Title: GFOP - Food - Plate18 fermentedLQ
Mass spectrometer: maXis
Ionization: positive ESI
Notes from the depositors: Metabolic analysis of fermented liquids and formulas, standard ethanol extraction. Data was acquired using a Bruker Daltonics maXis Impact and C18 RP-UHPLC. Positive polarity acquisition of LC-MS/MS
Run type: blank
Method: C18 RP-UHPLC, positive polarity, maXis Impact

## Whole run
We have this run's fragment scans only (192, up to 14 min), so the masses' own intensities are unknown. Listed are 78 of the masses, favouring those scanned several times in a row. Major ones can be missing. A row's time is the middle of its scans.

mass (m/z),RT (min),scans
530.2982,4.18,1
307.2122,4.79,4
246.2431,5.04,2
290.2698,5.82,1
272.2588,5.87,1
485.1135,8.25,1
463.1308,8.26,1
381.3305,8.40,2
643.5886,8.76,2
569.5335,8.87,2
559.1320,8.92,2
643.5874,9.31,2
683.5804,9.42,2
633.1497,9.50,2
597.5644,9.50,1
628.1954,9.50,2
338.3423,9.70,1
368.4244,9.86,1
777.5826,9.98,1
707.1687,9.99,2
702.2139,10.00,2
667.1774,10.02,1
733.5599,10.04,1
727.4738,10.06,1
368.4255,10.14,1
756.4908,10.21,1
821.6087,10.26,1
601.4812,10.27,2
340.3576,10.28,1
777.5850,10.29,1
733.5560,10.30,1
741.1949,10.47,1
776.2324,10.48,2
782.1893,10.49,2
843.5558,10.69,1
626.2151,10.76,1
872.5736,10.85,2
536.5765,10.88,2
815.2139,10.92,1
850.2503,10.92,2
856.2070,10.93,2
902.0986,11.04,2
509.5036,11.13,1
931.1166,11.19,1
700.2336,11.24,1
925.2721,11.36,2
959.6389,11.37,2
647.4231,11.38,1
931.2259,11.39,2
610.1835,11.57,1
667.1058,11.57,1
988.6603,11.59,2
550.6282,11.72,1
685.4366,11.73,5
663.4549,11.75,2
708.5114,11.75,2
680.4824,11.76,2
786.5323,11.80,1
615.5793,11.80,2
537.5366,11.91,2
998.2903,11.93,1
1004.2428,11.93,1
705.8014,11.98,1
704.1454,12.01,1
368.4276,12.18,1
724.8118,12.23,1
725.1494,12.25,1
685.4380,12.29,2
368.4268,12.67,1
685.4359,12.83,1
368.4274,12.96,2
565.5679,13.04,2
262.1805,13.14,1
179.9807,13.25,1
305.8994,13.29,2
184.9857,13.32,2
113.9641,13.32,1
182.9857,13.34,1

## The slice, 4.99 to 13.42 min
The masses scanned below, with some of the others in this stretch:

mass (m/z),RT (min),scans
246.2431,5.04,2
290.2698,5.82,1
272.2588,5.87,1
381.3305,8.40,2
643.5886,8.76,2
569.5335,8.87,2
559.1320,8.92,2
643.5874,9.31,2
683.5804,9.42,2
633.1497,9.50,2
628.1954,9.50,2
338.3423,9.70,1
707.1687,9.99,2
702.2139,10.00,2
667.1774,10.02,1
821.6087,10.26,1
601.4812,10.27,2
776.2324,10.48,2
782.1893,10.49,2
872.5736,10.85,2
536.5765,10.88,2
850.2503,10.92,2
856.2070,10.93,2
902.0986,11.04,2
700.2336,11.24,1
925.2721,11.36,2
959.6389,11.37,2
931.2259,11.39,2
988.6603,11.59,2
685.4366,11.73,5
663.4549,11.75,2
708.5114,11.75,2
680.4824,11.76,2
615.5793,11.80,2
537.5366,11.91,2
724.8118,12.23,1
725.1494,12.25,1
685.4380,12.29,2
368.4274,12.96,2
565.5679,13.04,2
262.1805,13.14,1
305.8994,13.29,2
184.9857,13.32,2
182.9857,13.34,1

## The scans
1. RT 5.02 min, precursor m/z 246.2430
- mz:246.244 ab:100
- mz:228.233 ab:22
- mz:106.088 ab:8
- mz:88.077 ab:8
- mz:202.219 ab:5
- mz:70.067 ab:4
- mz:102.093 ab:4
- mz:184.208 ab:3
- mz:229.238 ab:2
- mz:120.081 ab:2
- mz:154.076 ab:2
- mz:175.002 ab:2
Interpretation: Composition C14H32NO2+; not identified further. This scan alone may not settle the call.

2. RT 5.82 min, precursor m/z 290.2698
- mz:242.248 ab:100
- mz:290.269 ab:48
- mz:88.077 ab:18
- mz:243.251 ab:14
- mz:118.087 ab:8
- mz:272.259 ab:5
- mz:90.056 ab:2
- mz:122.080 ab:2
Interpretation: Likely formula C16H35NO3 ([M+H]+, ion C16H36NO3+).
Peaks:
- 88.077: C4H10NO+
- 118.087: C5H12NO2+ (loss of C11H24O)
- 242.248: C15H32NO+ (loss of CH4O2)
- 272.259: C16H34NO2+ (loss of H2O)
- 290.269: precursor
Candidates for C16H35NO3 [M+H]+, with the chance of each:
- N,N-bis(2-hydroxyethyl)dodecan-1-amine oxide, CCCCCCCCCCCC[N+]([O-])(CCO)CCO, p=46%
- other, p=54%

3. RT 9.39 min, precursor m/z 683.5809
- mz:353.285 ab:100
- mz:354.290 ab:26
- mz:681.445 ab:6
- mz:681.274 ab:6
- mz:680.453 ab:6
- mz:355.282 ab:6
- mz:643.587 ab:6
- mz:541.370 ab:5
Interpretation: Candidate ion formulas, none certain: C41H79O7+ 0.37. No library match.

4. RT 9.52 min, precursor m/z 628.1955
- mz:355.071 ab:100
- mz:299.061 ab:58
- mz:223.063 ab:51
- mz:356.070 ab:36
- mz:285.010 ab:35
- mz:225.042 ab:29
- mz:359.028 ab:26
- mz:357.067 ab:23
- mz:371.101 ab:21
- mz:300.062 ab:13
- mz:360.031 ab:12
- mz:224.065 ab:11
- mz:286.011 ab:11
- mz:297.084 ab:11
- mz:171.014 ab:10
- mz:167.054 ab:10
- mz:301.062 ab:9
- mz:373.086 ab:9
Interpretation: Reads as siloxane background ion.

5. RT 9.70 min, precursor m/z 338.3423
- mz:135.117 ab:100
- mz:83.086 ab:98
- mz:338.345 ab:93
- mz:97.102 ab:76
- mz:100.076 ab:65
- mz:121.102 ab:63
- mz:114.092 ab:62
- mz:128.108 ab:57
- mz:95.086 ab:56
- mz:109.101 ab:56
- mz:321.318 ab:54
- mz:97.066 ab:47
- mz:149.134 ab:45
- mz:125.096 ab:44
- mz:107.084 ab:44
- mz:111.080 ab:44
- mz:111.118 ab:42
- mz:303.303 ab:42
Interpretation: Candidate ion formulas, none certain: C22H44NO+ 0.89. The first would be C22H43NO as [M+H]+. Under C22H44NO+: peaks explained: 303.303 C22H39+, 135.117 C10H15+, 128.108 C7H14NO+, 125.096 C8H13O+, 121.102 C9H13+, 114.092 C6H12NO+, 111.080 C7H11O+, 109.101 C8H13+, 100.076 C5H10NO+, 97.102 C7H13+, 97.066 C6H9O+, 95.086 C7H11+, 83.086 C6H11+. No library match.

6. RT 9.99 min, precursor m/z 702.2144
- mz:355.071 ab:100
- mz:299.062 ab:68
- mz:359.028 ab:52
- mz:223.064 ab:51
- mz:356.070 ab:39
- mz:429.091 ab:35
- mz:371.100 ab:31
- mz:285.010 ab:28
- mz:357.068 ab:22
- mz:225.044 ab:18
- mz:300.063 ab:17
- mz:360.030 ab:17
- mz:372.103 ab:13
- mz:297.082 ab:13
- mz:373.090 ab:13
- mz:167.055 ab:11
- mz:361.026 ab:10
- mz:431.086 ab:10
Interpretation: Reads as siloxane background ion.

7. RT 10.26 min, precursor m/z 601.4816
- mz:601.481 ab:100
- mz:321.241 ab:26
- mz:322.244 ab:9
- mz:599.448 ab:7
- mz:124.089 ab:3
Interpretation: Likely formula C36H66O5 ([M+Na]+, ion C36H66NaO5+).
Candidates for C36H66O5 [M+Na]+, with the chance of each:
- CCCCCCC(O)CC=CCCCCCCCC(=O)OC(=O)CCCCCCCC=CCC(O)CCCCCC, p=7%
- 12-[(12R)-12-hydroxyoctadec-9-enoyl]oxyoctadec-2-enoic acid, CCCCCCC(O)CC=CCCCCCCCC(=O)OC(CCCCCC)CCCCCCCCC=CC(=O)O, p=6%
- other, p=87%

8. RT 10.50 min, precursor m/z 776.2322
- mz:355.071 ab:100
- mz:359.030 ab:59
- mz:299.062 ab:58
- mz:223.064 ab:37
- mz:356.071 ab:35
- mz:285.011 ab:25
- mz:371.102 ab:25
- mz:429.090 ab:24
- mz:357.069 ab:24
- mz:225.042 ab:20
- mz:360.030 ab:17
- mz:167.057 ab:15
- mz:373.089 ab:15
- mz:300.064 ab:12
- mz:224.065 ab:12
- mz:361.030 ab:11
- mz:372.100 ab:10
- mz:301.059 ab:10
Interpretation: Reads as siloxane background ion.

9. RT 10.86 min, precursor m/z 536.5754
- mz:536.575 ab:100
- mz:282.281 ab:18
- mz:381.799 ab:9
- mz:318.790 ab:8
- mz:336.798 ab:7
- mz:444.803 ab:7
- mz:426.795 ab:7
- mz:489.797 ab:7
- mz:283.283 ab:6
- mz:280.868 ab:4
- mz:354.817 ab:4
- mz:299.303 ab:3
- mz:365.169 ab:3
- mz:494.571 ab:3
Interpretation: Reads as inorganic or metal-containing ion.

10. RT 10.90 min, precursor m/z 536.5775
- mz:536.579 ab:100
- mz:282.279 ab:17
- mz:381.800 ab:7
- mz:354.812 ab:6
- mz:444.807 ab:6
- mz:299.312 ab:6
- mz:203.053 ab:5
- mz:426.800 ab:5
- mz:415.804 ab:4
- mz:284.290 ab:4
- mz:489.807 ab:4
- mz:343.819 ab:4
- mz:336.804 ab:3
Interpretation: Tentative composition C36H74NO+.

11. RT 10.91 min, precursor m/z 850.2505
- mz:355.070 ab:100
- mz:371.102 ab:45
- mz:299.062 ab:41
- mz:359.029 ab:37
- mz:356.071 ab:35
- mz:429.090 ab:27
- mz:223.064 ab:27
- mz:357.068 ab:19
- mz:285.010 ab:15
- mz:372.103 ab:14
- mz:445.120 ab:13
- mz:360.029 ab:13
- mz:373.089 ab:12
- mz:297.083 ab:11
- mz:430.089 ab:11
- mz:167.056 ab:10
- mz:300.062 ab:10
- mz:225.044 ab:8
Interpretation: Reads as siloxane background ion.

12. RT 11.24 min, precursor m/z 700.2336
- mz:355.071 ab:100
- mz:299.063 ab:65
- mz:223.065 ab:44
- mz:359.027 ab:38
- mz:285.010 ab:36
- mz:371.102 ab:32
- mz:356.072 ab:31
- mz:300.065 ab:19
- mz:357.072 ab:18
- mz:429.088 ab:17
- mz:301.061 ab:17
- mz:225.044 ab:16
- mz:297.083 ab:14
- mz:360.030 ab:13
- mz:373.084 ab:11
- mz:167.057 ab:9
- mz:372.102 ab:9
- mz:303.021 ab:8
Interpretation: Reads as siloxane background ion.

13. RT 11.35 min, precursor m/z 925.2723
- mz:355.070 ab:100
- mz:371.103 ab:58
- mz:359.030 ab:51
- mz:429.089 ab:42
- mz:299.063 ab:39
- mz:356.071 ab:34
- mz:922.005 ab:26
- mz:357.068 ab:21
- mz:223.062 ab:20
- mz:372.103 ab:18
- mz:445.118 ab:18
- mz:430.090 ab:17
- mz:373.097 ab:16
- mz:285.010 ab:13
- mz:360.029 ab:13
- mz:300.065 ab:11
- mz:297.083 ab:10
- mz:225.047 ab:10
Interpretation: Reads as siloxane background ion.

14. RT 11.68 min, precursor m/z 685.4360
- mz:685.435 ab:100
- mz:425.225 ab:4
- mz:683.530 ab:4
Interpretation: [M+Na]+ of C42H63O4P, probably Tris(2,4-di-tert-butylphenyl)phosphate, CC(C)(C)c1ccc(OP(=O)(Oc2ccc(C(C)(C)C)cc2C(C)(C)C)Oc2ccc(C(C)(C)C)cc2C(C)(C)C)c(C(C)(C)C)c1. Likely class: Organic phosphoric acids and derivatives. This ion alone may not settle the call.
Peaks:
- 425.225: C26H34O3P+
- 685.435: precursor

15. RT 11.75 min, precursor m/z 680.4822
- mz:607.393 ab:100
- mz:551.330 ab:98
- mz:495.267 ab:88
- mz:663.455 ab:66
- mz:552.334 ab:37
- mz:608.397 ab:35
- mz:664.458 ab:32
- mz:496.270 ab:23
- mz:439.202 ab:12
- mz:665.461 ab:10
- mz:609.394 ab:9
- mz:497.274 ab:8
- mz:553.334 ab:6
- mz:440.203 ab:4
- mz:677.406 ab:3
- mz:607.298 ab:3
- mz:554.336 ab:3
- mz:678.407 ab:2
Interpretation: Appears at about the same time as scan 14, and the two masses fit one molecule, C42H63O4P, as [M+Na]+ there and [M+NH4]+ here. [M+NH4]+ of C42H63O4P, probably Tris(2,4-di-tert-butylphenyl)phosphate, CC(C)(C)c1ccc(OP(=O)(Oc2ccc(C(C)(C)C)cc2C(C)(C)C)Oc2ccc(C(C)(C)C)cc2C(C)(C)C)c(C(C)(C)C)c1. Likely class: Organic phosphoric acids and derivatives.
Peaks:
- 439.202: C26H32O4P+
- 495.267: C30H40O4P+ (loss of C12H27N)
- 551.330: C34H48O4P+ (loss of C8H19N)
- 607.393: C38H56O4P+ (loss of C4H11N)
- 663.455: C42H64O4P+ (loss of NH3)
Candidates for C42H63O4P [M+NH4]+, with the chance of each:
- Tris(2,4-di-tert-butylphenyl)phosphate, CC(C)(C)c1ccc(OP(=O)(Oc2ccc(C(C)(C)C)cc2C(C)(C)C)Oc2ccc(C(C)(C)C)cc2C(C)(C)C)c(C(C)(C)C)c1, p=80%
- other, p=20%

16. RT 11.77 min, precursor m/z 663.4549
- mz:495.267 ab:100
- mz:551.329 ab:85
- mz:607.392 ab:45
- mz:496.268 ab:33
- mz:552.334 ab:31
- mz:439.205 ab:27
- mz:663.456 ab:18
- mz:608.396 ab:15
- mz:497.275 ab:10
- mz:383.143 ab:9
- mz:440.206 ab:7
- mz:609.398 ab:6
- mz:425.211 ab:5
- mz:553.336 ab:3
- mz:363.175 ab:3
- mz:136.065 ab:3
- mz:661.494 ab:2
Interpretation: Comes out with scan 14, and the two masses fit one molecule, C42H63O4P, as [M+Na]+ there and [M+H]+ here. Tris(2,4-di-tert-butylphenyl)phosphate, C42H63O4P, [M+H]+, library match (level 2). SMILES CC(C)(C)c1ccc(OP(=O)(Oc2ccc(C(C)(C)C)cc2C(C)(C)C)Oc2ccc(C(C)(C)C)cc2C(C)(C)C)c(C(C)(C)C)c1.
Peaks:
- 383.143: C22H24O4P+
- 439.205: C26H32O4P+
- 495.267: C30H40O4P+ (loss of C12H24)
- 551.329: C34H48O4P+ (loss of C8H16)
- 607.392: C38H56O4P+ (loss of C4H8)
- 663.456: precursor

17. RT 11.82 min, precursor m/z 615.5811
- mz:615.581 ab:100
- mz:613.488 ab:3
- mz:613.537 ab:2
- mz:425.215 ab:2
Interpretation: Composition C38H76N2NaO2+; not identified further. This ion alone may not settle the call.

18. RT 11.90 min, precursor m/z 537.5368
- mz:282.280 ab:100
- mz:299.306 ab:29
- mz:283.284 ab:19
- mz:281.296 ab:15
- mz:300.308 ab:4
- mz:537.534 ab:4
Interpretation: Tentatively N-[2-(hexadecanoylamino)ethyl]hexadecanamide, CCCCCCCCCCCCCCCC(=O)NCCNC(=O)CCCCCCCCCCCCCCC or a related isomer (C34H68N2O2, [M+H]+). Likely class: Fatty Acyls.
Peaks:
- 281.296: C18H37N2+
- 282.280: C18H36NO+
- 299.306: C18H39N2O+
- 537.534: precursor

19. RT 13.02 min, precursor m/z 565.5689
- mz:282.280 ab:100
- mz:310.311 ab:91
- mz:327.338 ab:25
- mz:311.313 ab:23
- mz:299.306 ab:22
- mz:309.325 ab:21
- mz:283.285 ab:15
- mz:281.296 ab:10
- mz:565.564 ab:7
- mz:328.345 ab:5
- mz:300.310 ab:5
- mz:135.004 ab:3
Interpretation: Likely N-[2-(hexadecanoylamino)ethyl]octadecanamide, CCCCCCCCCCCCCCCCCC(=O)NCCNC(=O)CCCCCCCCCCCCCCC or a close isomer (C36H72N2O2, [M+H]+). Likely class: Fatty Acyls.
Peaks:
- 281.296: C18H37N2+
- 282.280: C18H36NO+
- 299.306: C18H39N2O+
- 309.325: C20H41N2+
- 310.311: C20H40NO+
- 327.338: C20H43N2O+
- 565.564: precursor

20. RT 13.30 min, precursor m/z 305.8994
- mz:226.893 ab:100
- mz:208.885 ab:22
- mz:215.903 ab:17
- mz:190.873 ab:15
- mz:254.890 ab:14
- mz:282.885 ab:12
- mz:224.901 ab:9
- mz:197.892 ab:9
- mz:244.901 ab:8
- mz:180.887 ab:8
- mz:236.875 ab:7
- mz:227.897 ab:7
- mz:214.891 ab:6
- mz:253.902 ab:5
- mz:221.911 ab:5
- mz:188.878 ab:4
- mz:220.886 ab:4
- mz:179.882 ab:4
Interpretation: Reads as inorganic or metal-containing ion.

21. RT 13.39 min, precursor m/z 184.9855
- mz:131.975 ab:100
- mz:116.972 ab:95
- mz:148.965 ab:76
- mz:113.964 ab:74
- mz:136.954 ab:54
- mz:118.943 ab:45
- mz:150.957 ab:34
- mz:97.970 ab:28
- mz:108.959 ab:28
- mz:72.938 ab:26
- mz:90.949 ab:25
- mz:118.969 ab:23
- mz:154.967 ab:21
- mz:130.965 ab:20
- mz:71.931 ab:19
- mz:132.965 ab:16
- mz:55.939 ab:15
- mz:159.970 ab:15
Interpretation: Losses from the precursor: 2 H2O to 148.965. Formula: undetermined. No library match.

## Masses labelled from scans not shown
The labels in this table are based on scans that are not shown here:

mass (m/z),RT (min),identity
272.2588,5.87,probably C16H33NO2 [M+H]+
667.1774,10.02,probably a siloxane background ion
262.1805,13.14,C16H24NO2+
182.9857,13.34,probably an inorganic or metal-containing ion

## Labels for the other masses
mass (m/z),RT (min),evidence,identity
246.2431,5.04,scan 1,probably C14H32NO2+
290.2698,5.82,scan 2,probably C16H35NO3 [M+H]+
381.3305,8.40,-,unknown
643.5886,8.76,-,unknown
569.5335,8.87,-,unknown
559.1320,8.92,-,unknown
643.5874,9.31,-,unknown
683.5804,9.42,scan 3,unknown
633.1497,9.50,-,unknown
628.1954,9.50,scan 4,probably a siloxane background ion
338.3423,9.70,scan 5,unknown
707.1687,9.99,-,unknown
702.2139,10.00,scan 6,probably a siloxane background ion
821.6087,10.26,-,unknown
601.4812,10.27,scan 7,probably C36H66O5 [M+Na]+
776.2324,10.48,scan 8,probably a siloxane background ion
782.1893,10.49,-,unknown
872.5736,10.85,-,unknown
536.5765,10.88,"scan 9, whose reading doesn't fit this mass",unknown
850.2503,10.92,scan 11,probably a siloxane background ion
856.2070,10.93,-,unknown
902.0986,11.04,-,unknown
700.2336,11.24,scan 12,probably a siloxane background ion
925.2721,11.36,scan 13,probably a siloxane background ion
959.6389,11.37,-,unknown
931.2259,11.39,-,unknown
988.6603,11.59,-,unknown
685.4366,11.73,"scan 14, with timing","probably [M+Na]+ of the molecule that gives 663.4549 (putatively Tris(2,4-di-tert-butylphenyl)phosphate), usually a lab contaminant"
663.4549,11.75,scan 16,"putatively Tris(2,4-di-tert-butylphenyl)phosphate, C42H63O4P [M+H]+, usually a lab contaminant"
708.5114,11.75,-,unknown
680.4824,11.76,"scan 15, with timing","probably [M+NH4]+ of the molecule that gives 663.4549 (putatively Tris(2,4-di-tert-butylphenyl)phosphate), usually a lab contaminant"
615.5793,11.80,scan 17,probably C38H76N2NaO2+
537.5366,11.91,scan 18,"tentatively N-[2-(hexadecanoylamino)ethyl]hexadecanamide or an isomer, C34H68N2O2 [M+H]+, usually a lab contaminant"
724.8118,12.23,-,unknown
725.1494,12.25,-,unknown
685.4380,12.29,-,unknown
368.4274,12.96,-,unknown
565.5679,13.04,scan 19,"likely N-[2-(hexadecanoylamino)ethyl]octadecanamide or an isomer, C36H72N2O2 [M+H]+, usually a lab contaminant"
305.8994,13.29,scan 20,probably an inorganic or metal-containing ion
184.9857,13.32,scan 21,unknown

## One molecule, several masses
- At 11.75 min, 3 masses probably come from one molecule, putatively Tris(2,4-di-tert-butylphenyl)phosphate (C42H63O4P), usually a lab contaminant: 663.4549 [M+H]+, 685.4366 [M+Na]+ and 680.4824 [M+NH4]+.